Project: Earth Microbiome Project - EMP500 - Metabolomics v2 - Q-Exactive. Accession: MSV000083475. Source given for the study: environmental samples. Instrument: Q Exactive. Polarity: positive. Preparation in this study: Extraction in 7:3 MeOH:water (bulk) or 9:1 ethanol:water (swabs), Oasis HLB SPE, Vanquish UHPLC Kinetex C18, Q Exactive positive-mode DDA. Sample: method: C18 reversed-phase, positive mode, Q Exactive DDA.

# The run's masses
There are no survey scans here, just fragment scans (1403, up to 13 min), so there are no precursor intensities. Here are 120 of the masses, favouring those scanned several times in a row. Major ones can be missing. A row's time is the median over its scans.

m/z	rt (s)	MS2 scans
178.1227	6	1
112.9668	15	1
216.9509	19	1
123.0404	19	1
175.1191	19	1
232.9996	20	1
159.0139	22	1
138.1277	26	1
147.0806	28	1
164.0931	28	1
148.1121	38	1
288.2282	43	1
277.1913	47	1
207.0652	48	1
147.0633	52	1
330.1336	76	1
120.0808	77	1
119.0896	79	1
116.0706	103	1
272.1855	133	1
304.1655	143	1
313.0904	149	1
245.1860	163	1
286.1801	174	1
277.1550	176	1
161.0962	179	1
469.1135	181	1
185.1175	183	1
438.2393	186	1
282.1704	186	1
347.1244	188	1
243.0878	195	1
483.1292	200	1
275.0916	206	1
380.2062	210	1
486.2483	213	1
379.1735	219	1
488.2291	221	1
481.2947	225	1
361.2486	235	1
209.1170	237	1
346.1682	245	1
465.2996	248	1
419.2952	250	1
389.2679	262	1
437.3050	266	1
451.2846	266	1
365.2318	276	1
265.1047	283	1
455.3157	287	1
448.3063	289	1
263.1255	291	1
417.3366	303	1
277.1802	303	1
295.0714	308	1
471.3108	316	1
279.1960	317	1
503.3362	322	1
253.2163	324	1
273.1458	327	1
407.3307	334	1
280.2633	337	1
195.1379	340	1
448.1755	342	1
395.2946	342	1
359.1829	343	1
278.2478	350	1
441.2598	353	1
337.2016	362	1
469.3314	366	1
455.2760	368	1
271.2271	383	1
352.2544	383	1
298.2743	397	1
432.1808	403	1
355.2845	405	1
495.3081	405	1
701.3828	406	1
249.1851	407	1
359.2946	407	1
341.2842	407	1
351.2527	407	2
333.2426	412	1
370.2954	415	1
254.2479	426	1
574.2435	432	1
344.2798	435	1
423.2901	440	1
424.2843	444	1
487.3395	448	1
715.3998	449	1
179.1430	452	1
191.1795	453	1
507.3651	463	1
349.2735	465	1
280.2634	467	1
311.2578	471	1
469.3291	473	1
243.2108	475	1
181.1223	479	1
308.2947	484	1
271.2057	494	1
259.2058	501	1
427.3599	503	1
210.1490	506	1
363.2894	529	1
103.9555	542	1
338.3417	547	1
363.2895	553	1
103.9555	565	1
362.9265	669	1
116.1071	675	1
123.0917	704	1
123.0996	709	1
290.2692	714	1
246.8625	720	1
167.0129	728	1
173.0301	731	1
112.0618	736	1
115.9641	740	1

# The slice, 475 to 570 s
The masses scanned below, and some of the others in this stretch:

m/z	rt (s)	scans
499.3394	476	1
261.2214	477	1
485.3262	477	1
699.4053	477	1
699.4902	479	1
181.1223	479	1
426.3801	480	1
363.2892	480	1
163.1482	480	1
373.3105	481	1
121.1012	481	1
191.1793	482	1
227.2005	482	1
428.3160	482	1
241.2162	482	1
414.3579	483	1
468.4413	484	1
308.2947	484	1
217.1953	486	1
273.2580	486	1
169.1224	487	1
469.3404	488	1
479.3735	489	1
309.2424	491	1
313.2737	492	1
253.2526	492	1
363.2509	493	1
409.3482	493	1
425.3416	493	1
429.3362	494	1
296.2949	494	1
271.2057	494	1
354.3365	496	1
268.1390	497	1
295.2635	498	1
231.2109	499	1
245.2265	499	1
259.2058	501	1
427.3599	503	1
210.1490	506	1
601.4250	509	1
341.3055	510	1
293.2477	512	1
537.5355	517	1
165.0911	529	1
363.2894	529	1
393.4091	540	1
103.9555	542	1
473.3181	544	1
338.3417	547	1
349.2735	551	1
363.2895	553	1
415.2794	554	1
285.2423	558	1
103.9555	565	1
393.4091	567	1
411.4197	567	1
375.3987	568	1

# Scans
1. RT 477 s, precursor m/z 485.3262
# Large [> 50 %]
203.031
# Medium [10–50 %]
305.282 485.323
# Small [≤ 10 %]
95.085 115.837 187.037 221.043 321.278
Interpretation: Best ion formula, uncertain: C28H46NaO5+.
Annotated peaks: 203.031 = C9H8NaO4+ | 305.282 = C19H38NaO+ (loss of C9H8O4) | 485.323 = C28H46NaO5+ precursor

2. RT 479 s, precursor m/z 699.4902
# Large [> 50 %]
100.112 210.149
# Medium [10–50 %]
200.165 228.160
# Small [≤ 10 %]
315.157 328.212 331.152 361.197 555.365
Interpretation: Neutral formula C36H63N3O9 ([M+NH4]+); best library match Enniatin A, SMILES CN1C(=O)C(C(C)C)OC(=O)C(C(C)CC)N(C)C(=O)C(C(C)C)OC(=O)C(C(C)CC)N(C)C(=O)C(C(C)C)OC(=O)C1C(C)CC. Regioisomers cannot be ruled out by MS2. Class: Peptidomimetics.
Annotated peaks: 100.112 = C6H14N+ | 200.165 = C11H22NO2+ | 210.149 = C12H20NO2+ | 228.160 = C12H22NO3+ | 328.212 = C17H30NO5+ | 555.365 = C29H51N2O8+ (loss of C7H16N2O)

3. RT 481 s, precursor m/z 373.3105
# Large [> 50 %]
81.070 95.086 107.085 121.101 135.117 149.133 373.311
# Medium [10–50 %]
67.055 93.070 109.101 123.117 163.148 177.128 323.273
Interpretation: Level 3: related to the [M+H-H2O]+ ion of Lithocholic acid, CC(CCC(=O)O)C1CCC2C3CCC4CC(O)CCC4(C)C3CCC12C, with +CH2 (+14.0157 Da). Ion formula C25H41O2+. Reads as one more CH2 (methylated form or homolog).
Annotated peaks: 67.055 = C5H7+ | 81.070 = C6H9+ | 93.070 = C7H9+ | 95.086 = C7H11+ | 107.085 = C8H11+ | 109.101 = C8H13+ | 123.117 = C9H15+ | 149.133 = C11H17+ | 163.148 = C12H19+ | 177.128 = C12H17O+ (loss of C13H24O) | 323.273 = C24H35+ | 373.311 = C25H41O2+ precursor

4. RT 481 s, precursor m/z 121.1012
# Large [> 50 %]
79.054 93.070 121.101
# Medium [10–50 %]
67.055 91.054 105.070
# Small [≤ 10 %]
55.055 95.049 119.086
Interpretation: The ion is C9H13+.
Annotated peaks: 55.055 = C4H7+ (loss of C5H6) | 67.055 = C5H7+ (loss of C4H6) | 79.054 = C6H7+ (loss of C3H6) | 91.054 = C7H7+ (loss of C2H6) | 93.070 = C7H9+ (loss of C2H4) | 105.070 = C8H9+ (loss of CH4)

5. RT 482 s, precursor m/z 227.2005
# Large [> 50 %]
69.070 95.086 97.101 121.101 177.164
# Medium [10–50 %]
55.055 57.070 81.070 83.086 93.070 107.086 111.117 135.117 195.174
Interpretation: The ion is C14H27O2+. Likely class: Fatty Acyls.
Annotated peaks: 55.055 = C4H7+ (loss of C10H20O2) | 57.070 = C4H9+ (loss of C10H18O2) | 69.070 = C5H9+ (loss of C9H18O2) | 81.070 = C6H9+ (loss of C8H18O2) | 83.086 = C6H11+ (loss of C8H16O2) | 93.070 = C7H9+ | 95.086 = C7H11+ (loss of C7H16O2) | 97.101 = C7H13+ (loss of C7H14O2) | 107.086 = C8H11+ | 111.117 = C8H15+ (loss of C6H12O2) | 177.164 = C13H21+ | 195.174 = C13H23O+ (loss of CH4O)

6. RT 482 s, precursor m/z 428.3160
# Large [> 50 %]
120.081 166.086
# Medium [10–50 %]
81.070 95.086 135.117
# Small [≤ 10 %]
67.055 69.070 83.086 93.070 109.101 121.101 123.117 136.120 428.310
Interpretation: Likely formula C27H41NO3 ([M+H]+, ion C27H42NO3+). Likely class: Carboxylic acids and derivatives.
Annotated peaks: 67.055 = C5H7+ | 69.070 = C5H9+ | 81.070 = C6H9+ | 93.070 = C7H9+ | 95.086 = C7H11+ | 109.101 = C8H13+ | 120.081 = C8H10N+ | 166.086 = C9H12NO2+

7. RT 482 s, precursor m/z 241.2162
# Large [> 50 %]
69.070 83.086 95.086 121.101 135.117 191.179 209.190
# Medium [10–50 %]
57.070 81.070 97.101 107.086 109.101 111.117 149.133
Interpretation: Likely formula C15H28O2 ([M+H]+, ion C15H29O2+). Likely class: Fatty Acyls.
Annotated peaks: 57.070 = C4H9+ (loss of C11H20O2) | 69.070 = C5H9+ (loss of C10H20O2) | 81.070 = C6H9+ (loss of C9H20O2) | 83.086 = C6H11+ (loss of C9H18O2) | 95.086 = C7H11+ (loss of C8H18O2) | 97.101 = C7H13+ (loss of C8H16O2) | 107.086 = C8H11+ | 109.101 = C8H13+ (loss of C7H16O2) | 111.117 = C8H15+ (loss of C7H14O2) | 191.179 = C14H23+ | 209.190 = C14H25O+ (loss of CH4O)

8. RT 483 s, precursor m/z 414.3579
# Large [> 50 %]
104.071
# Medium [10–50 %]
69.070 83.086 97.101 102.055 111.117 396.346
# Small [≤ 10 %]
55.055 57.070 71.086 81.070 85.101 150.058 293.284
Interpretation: The ion is C24H48NO4+. Likely class: Carboxylic acids and derivatives.
Annotated peaks: 55.055 = C4H7+ | 57.070 = C4H9+ | 69.070 = C5H9+ | 71.086 = C5H11+ | 83.086 = C6H11+ | 97.101 = C7H13+ | 102.055 = C4H8NO2+ | 104.071 = C4H10NO2+ | 111.117 = C8H15+ | 293.284 = C20H37O+ (loss of C4H11NO3) | 396.346 = C24H46NO3+ (loss of H2O)

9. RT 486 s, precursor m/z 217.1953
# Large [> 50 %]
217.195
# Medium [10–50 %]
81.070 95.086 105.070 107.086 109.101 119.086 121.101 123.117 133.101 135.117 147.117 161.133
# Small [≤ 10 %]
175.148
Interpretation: The ion is C16H25+.
Annotated peaks: 81.070 = C6H9+ (loss of C10H16) | 95.086 = C7H11+ (loss of C9H14) | 105.070 = C8H9+ (loss of C8H16) | 107.086 = C8H11+ (loss of C8H14) | 109.101 = C8H13+ (loss of C8H12) | 119.086 = C9H11+ (loss of C7H14) | 123.117 = C9H15+ (loss of C7H10) | 161.133 = C12H17+ (loss of C4H8) | 175.148 = C13H19+ (loss of C3H6) | 217.195 = C16H25+ precursor

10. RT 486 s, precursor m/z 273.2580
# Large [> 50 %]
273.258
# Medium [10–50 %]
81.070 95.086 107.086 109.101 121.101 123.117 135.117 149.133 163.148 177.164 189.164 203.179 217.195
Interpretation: The ion is C20H33+.
Annotated peaks: 81.070 = C6H9+ (loss of C14H24) | 95.086 = C7H11+ (loss of C13H22) | 107.086 = C8H11+ (loss of C12H22) | 109.101 = C8H13+ (loss of C12H20) | 123.117 = C9H15+ (loss of C11H18) | 149.133 = C11H17+ (loss of C9H16) | 163.148 = C12H19+ (loss of C8H14) | 177.164 = C13H21+ (loss of C7H12) | 189.164 = C14H21+ (loss of C6H12) | 203.179 = C15H23+ (loss of C5H10) | 217.195 = C16H25+ (loss of C4H8) | 273.258 = C20H33+ precursor

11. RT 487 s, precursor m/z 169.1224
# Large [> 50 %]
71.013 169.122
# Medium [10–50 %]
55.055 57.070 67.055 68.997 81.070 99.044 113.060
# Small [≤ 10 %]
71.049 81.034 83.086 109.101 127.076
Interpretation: The ion is C10H17O2+.
Annotated peaks: 55.055 = C4H7+ (loss of C6H10O2) | 57.070 = C4H9+ (loss of C6H8O2) | 67.055 = C5H7+ (loss of C5H10O2) | 68.997 = C3HO2+ (loss of C7H16) | 71.013 = C3H3O2+ (loss of C7H14) | 71.049 = C4H7O+ (loss of C6H10O) | 81.034 = C5H5O+ (loss of C5H12O) | 81.070 = C6H9+ (loss of C4H8O2) | 83.086 = C6H11+ (loss of C4H6O2) | 99.044 = C5H7O2+ (loss of C5H10) | 109.101 = C8H13+ (loss of C2H4O2) | 113.060 = C6H9O2+ (loss of C4H8) | 127.076 = C7H11O2+ (loss of C3H6) | 169.122 = C10H17O2+ precursor

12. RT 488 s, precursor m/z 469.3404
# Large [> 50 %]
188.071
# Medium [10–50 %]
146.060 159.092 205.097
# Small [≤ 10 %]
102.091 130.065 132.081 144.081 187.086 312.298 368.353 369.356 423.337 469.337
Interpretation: Likely formula C29H44N2O3 ([M+H]+, ion C29H45N2O3+). Likely class: Carboxylic acids and derivatives.
Annotated peaks: 130.065 = C9H8N+ | 146.060 = C9H8NO+ | 159.092 = C10H11N2+ | 188.071 = C11H10NO2+ | 205.097 = C11H13N2O2+

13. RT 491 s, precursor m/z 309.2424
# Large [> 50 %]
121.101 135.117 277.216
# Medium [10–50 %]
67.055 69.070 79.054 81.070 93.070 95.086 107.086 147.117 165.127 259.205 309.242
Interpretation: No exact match. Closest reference: FA 18:1;O methyl ester ([M+H-H2O]+ 295.2632), shifted by +13.9793 (+O -H2). That gives C19H33O3+. Reads as CH2 oxidized to a carbonyl. Treat the relationship as a lead only.
Annotated peaks: 67.055 = C5H7+ | 69.070 = C5H9+ | 79.054 = C6H7+ | 81.070 = C6H9+ | 93.070 = C7H9+ | 95.086 = C7H11+ | 107.086 = C8H11+ | 165.127 = C11H17O+ (loss of C8H16O2) | 259.205 = C18H27O+ | 277.216 = C18H29O2+ (loss of CH4O) | 309.242 = C19H33O3+ precursor

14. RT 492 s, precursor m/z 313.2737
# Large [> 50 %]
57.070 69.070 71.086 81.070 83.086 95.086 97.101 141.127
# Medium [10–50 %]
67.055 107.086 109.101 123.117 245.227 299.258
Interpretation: The ion is C19H37O3+. Likely class: Fatty Acyls.
Annotated peaks: 57.070 = C4H9+ | 67.055 = C5H7+ | 69.070 = C5H9+ | 71.086 = C5H11+ | 81.070 = C6H9+ | 83.086 = C6H11+ | 95.086 = C7H11+ | 97.101 = C7H13+ | 107.086 = C8H11+ | 109.101 = C8H13+ | 123.117 = C9H15+ (loss of C10H22O3) | 141.127 = C9H17O+ (loss of C10H20O2) | 245.227 = C18H29+ | 299.258 = C18H35O3+ (loss of CH2)

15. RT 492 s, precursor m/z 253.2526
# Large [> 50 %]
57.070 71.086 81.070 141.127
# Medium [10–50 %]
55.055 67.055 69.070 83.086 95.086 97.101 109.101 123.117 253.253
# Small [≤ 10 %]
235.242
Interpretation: The ion is C17H33O+. Likely class: Fatty Acyls.
Annotated peaks: 55.055 = C4H7+ (loss of C13H26O) | 57.070 = C4H9+ (loss of C13H24O) | 67.055 = C5H7+ (loss of C12H26O) | 69.070 = C5H9+ (loss of C12H24O) | 71.086 = C5H11+ (loss of C12H22O) | 81.070 = C6H9+ (loss of C11H24O) | 83.086 = C6H11+ (loss of C11H22O) | 95.086 = C7H11+ (loss of C10H22O) | 97.101 = C7H13+ (loss of C10H20O) | 109.101 = C8H13+ (loss of C9H20O) | 123.117 = C9H15+ (loss of C8H18O) | 141.127 = C9H17O+ (loss of C8H16) | 235.242 = C17H31+ (loss of H2O) | 253.253 = C17H33O+ precursor

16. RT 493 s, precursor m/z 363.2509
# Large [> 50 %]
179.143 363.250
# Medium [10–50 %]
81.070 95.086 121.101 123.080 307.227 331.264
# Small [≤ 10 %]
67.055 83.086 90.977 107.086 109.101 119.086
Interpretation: The ion is C20H36NaO4+. Another ion of the same compound would help confirm this.
Annotated peaks: 67.055 = C5H7+ | 81.070 = C6H9+ | 83.086 = C6H11+ | 95.086 = C7H11+ | 107.086 = C8H11+ | 109.101 = C8H13+ | 119.086 = C9H11+ | 123.080 = C8H11O+ | 179.143 = C12H19O+ (loss of C8H17NaO3) | 307.227 = C19H31O3+ | 363.250 = C20H36NaO4+ precursor

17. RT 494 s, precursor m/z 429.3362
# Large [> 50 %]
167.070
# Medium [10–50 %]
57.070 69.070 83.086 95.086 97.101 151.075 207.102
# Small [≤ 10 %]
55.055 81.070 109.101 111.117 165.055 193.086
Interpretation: The ion is C28H45O3+. Likely class: Prenol lipids.
Annotated peaks: 55.055 = C4H7+ | 57.070 = C4H9+ | 69.070 = C5H9+ | 81.070 = C6H9+ | 83.086 = C6H11+ | 95.086 = C7H11+ | 97.101 = C7H13+ | 109.101 = C8H13+ | 111.117 = C8H15+ | 151.075 = C9H11O2+ | 165.055 = C9H9O3+ | 167.070 = C9H11O3+ | 193.086 = C11H13O3+ | 207.102 = C12H15O3+

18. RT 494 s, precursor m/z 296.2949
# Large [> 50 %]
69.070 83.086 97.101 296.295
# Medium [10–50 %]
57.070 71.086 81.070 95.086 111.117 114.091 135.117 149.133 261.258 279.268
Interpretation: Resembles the [M+H]+ spectrum of FA 18:1 amide (m/z 282.2791); the precursor differs by +CH2. Likely C19H37NO, observed as [M+H]+. Most simply one more CH2 (methylated form or homolog), position undetermined.
Annotated peaks: 57.070 = C4H9+ | 69.070 = C5H9+ | 71.086 = C5H11+ | 81.070 = C6H9+ | 83.086 = C6H11+ | 95.086 = C7H11+ | 97.101 = C7H13+ (loss of C12H25NO) | 111.117 = C8H15+ (loss of C11H23NO) | 114.091 = C6H12NO+ (loss of C13H26) | 149.133 = C11H17+ | 261.258 = C19H33+ (loss of H2O + NH3) | 279.268 = C19H35O+ (loss of NH3) | 296.295 = C19H38NO+ precursor

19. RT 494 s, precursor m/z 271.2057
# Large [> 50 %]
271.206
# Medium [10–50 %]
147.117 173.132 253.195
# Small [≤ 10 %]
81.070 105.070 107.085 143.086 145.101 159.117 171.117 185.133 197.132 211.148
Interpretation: The ion is C19H27O+. Likely class: Steroids and steroid derivatives.
Annotated peaks: 81.070 = C6H9+ (loss of C13H18O) | 105.070 = C8H9+ (loss of C11H18O) | 107.085 = C8H11+ (loss of C11H16O) | 143.086 = C11H11+ (loss of C8H16O) | 159.117 = C12H15+ (loss of C7H12O) | 171.117 = C13H15+ (loss of C6H12O) | 173.132 = C13H17+ (loss of C6H10O) | 185.133 = C14H17+ (loss of C5H10O) | 197.132 = C15H17+ (loss of C4H10O) | 211.148 = C16H19+ (loss of C3H8O) | 253.195 = C19H25+ (loss of H2O) | 271.206 = C19H27O+ precursor

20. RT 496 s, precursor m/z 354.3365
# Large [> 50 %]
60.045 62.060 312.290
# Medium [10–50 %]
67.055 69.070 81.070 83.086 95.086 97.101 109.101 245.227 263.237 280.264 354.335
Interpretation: N-acylethanolamine; NAE 20:1; C22H43NO2; [M+H]+.
Annotated peaks: 60.045 = C2H6NO+ | 62.060 = C2H8NO+ | 67.055 = C5H7+ | 69.070 = C5H9+ | 81.070 = C6H9+ | 83.086 = C6H11+ | 95.086 = C7H11+ | 97.101 = C7H13+ | 109.101 = C8H13+ | 280.264 = C18H34NO+ (loss of C4H10O) | 312.290 = C19H38NO2+ (loss of C3H6) | 354.335 = C22H44NO2+ precursor

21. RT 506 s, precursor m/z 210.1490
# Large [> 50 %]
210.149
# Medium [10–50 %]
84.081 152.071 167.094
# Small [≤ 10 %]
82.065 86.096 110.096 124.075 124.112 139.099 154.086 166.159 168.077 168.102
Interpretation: Likely formula C12H19NO2 ([M+H]+, ion C12H20NO2+).
Annotated peaks: 82.065 = C5H8N+ (loss of C7H12O2) | 84.081 = C5H10N+ (loss of C7H10O2) | 86.096 = C5H12N+ (loss of C7H8O2) | 110.096 = C7H12N+ (loss of C5H8O2) | 124.075 = C7H10NO+ (loss of C5H10O) | 152.071 = C8H10NO2+ (loss of C4H10) | 154.086 = C8H12NO2+ (loss of C4H8) | 166.159 = C11H20N+ (loss of CO2) | 167.094 = C9H13NO2+• | 168.102 = C9H14NO2+ (loss of C3H6) | 210.149 = C12H20NO2+ precursor

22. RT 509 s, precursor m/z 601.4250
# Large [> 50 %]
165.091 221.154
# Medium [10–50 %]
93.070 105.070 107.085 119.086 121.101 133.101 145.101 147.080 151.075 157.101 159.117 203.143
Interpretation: The ion is C40H57O4+. Likely class: Prenol lipids.
Annotated peaks: 93.070 = C7H9+ | 105.070 = C8H9+ | 107.085 = C8H11+ | 119.086 = C9H11+ | 147.080 = C10H11O+ | 151.075 = C9H11O2+ | 157.101 = C12H13+ | 159.117 = C12H15+ | 165.091 = C10H13O2+ | 203.143 = C14H19O+ | 221.154 = C14H21O2+

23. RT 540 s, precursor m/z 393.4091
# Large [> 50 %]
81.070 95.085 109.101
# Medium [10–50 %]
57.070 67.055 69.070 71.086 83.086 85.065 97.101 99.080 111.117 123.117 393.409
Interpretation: Best ion formula, uncertain: C27H53O+.
Candidates for C27H52O [M+H]+, with the chance of each: CCCCCCCCCCCCCCCCCCCCCCCC=CC(C)=O (in silico): 0.08 | C=CCC(=O)CCCCCCCCCCCCCCCCCCCCCCC (in silico): 0.03 | not listed: 0.89
Annotated peaks: 57.070 = C4H9+ | 67.055 = C5H7+ | 69.070 = C5H9+ | 71.086 = C5H11+ | 81.070 = C6H9+ | 83.086 = C6H11+ | 85.065 = C5H9O+ | 95.085 = C7H11+ | 97.101 = C7H13+ | 99.080 = C6H11O+ | 109.101 = C8H13+ | 111.117 = C8H15+ | 123.117 = C9H15+ | 393.409 = C27H53O+ precursor

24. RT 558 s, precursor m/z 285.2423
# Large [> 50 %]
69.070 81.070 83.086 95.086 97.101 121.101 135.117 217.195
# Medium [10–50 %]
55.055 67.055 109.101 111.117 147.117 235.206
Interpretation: The ion is C17H33O3+. Likely class: Fatty Acyls.
Annotated peaks: 55.055 = C4H7+ | 67.055 = C5H7+ | 69.070 = C5H9+ | 81.070 = C6H9+ | 83.086 = C6H11+ | 95.086 = C7H11+ (loss of C10H22O3) | 97.101 = C7H13+ (loss of C10H20O3) | 109.101 = C8H13+ (loss of C9H20O3) | 111.117 = C8H15+ (loss of C9H18O3) | 217.195 = C16H25+ | 235.206 = C16H27O+

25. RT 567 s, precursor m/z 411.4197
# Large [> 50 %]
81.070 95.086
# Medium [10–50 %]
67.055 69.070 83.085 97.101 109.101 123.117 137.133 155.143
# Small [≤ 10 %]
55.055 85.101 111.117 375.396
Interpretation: Likely formula C27H54O2 ([M+H]+, ion C27H55O2+).
Annotated peaks: 55.055 = C4H7+ | 67.055 = C5H7+ | 69.070 = C5H9+ | 81.070 = C6H9+ | 83.085 = C6H11+ | 85.101 = C6H13+ | 95.086 = C7H11+ | 97.101 = C7H13+ | 109.101 = C8H13+ | 111.117 = C8H15+ | 123.117 = C9H15+ | 137.133 = C10H17+ | 155.143 = C10H19O+

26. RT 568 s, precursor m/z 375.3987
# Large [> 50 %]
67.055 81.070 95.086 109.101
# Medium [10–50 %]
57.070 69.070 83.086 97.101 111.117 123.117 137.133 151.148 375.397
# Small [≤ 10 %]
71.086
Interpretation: Elutes with scan 25, and together they fit one molecule, C27H54O2, as [M+H]+ there and [M+H-2H2O]+ here. So this ion is probably C27H51+.
Annotated peaks: 57.070 = C4H9+ | 67.055 = C5H7+ | 69.070 = C5H9+ | 71.086 = C5H11+ | 81.070 = C6H9+ | 83.086 = C6H11+ | 95.086 = C7H11+ | 97.101 = C7H13+ | 109.101 = C8H13+ | 111.117 = C8H15+ | 123.117 = C9H15+ | 137.133 = C10H17+ | 151.148 = C11H19+ | 375.397 = C27H51+ precursor

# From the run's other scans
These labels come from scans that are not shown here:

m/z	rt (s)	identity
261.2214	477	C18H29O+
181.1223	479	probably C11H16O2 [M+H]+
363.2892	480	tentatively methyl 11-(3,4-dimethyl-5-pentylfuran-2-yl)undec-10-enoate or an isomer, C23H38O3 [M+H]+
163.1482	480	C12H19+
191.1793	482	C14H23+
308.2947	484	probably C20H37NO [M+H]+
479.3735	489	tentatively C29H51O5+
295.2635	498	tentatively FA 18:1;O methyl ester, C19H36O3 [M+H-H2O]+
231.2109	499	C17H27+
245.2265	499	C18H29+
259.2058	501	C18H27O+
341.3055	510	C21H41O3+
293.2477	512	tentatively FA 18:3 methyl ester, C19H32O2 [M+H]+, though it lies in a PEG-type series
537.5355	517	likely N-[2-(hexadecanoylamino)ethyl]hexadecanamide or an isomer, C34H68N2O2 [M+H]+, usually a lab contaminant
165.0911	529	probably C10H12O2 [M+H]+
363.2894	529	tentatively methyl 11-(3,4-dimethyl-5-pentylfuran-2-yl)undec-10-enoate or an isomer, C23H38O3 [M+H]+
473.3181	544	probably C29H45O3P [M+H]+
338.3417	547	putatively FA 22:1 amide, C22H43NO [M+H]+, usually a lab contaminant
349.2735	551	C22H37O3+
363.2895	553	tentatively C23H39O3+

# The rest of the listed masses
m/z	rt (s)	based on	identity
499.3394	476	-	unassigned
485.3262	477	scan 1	tentatively C28H46NaO5+
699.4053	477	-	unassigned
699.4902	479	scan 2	putatively Enniatin A or an isomer, C36H63N3O9 [M+NH4]+
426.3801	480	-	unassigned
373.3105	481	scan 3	C25H41O2+
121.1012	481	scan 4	C9H13+
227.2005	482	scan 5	C14H27O2+
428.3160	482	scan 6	probably C27H41NO3 [M+H]+
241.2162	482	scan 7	probably C15H28O2 [M+H]+
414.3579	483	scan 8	C24H48NO4+
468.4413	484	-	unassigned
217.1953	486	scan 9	C16H25+
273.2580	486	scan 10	C20H33+
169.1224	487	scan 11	C10H17O2+
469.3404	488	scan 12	probably C29H44N2O3 [M+H]+
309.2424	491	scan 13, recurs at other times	C19H33O3+ (perhaps background, or a peak's tail)
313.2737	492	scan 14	C19H37O3+
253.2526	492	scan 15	C17H33O+
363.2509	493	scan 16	probably C20H36NaO4+
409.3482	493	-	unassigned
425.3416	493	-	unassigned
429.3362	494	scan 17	C28H45O3+
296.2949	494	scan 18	probably C19H37NO [M+H]+
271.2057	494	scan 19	C19H27O+
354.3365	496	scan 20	NAE 20:1, C22H43NO2 [M+H]+
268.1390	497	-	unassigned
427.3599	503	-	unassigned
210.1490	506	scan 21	probably C12H19NO2 [M+H]+
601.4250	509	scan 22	C40H57O4+
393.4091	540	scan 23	tentatively C27H53O+
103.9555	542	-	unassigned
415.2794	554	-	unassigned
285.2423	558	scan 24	C17H33O3+
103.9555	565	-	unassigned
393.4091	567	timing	probably [M+H-H2O]+ of the molecule that gives 411.4197 (C27H54O2)
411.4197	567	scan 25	probably C27H54O2 [M+H]+
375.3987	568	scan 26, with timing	probably [M+H-2H2O]+ of the molecule that gives 411.4197 (C27H54O2)

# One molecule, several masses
- At 567 s, 3 masses probably come from one molecule, C27H54O2: 411.4197 [M+H]+, 393.4091 [M+H-H2O]+ and 375.3987 [M+H-2H2O]+.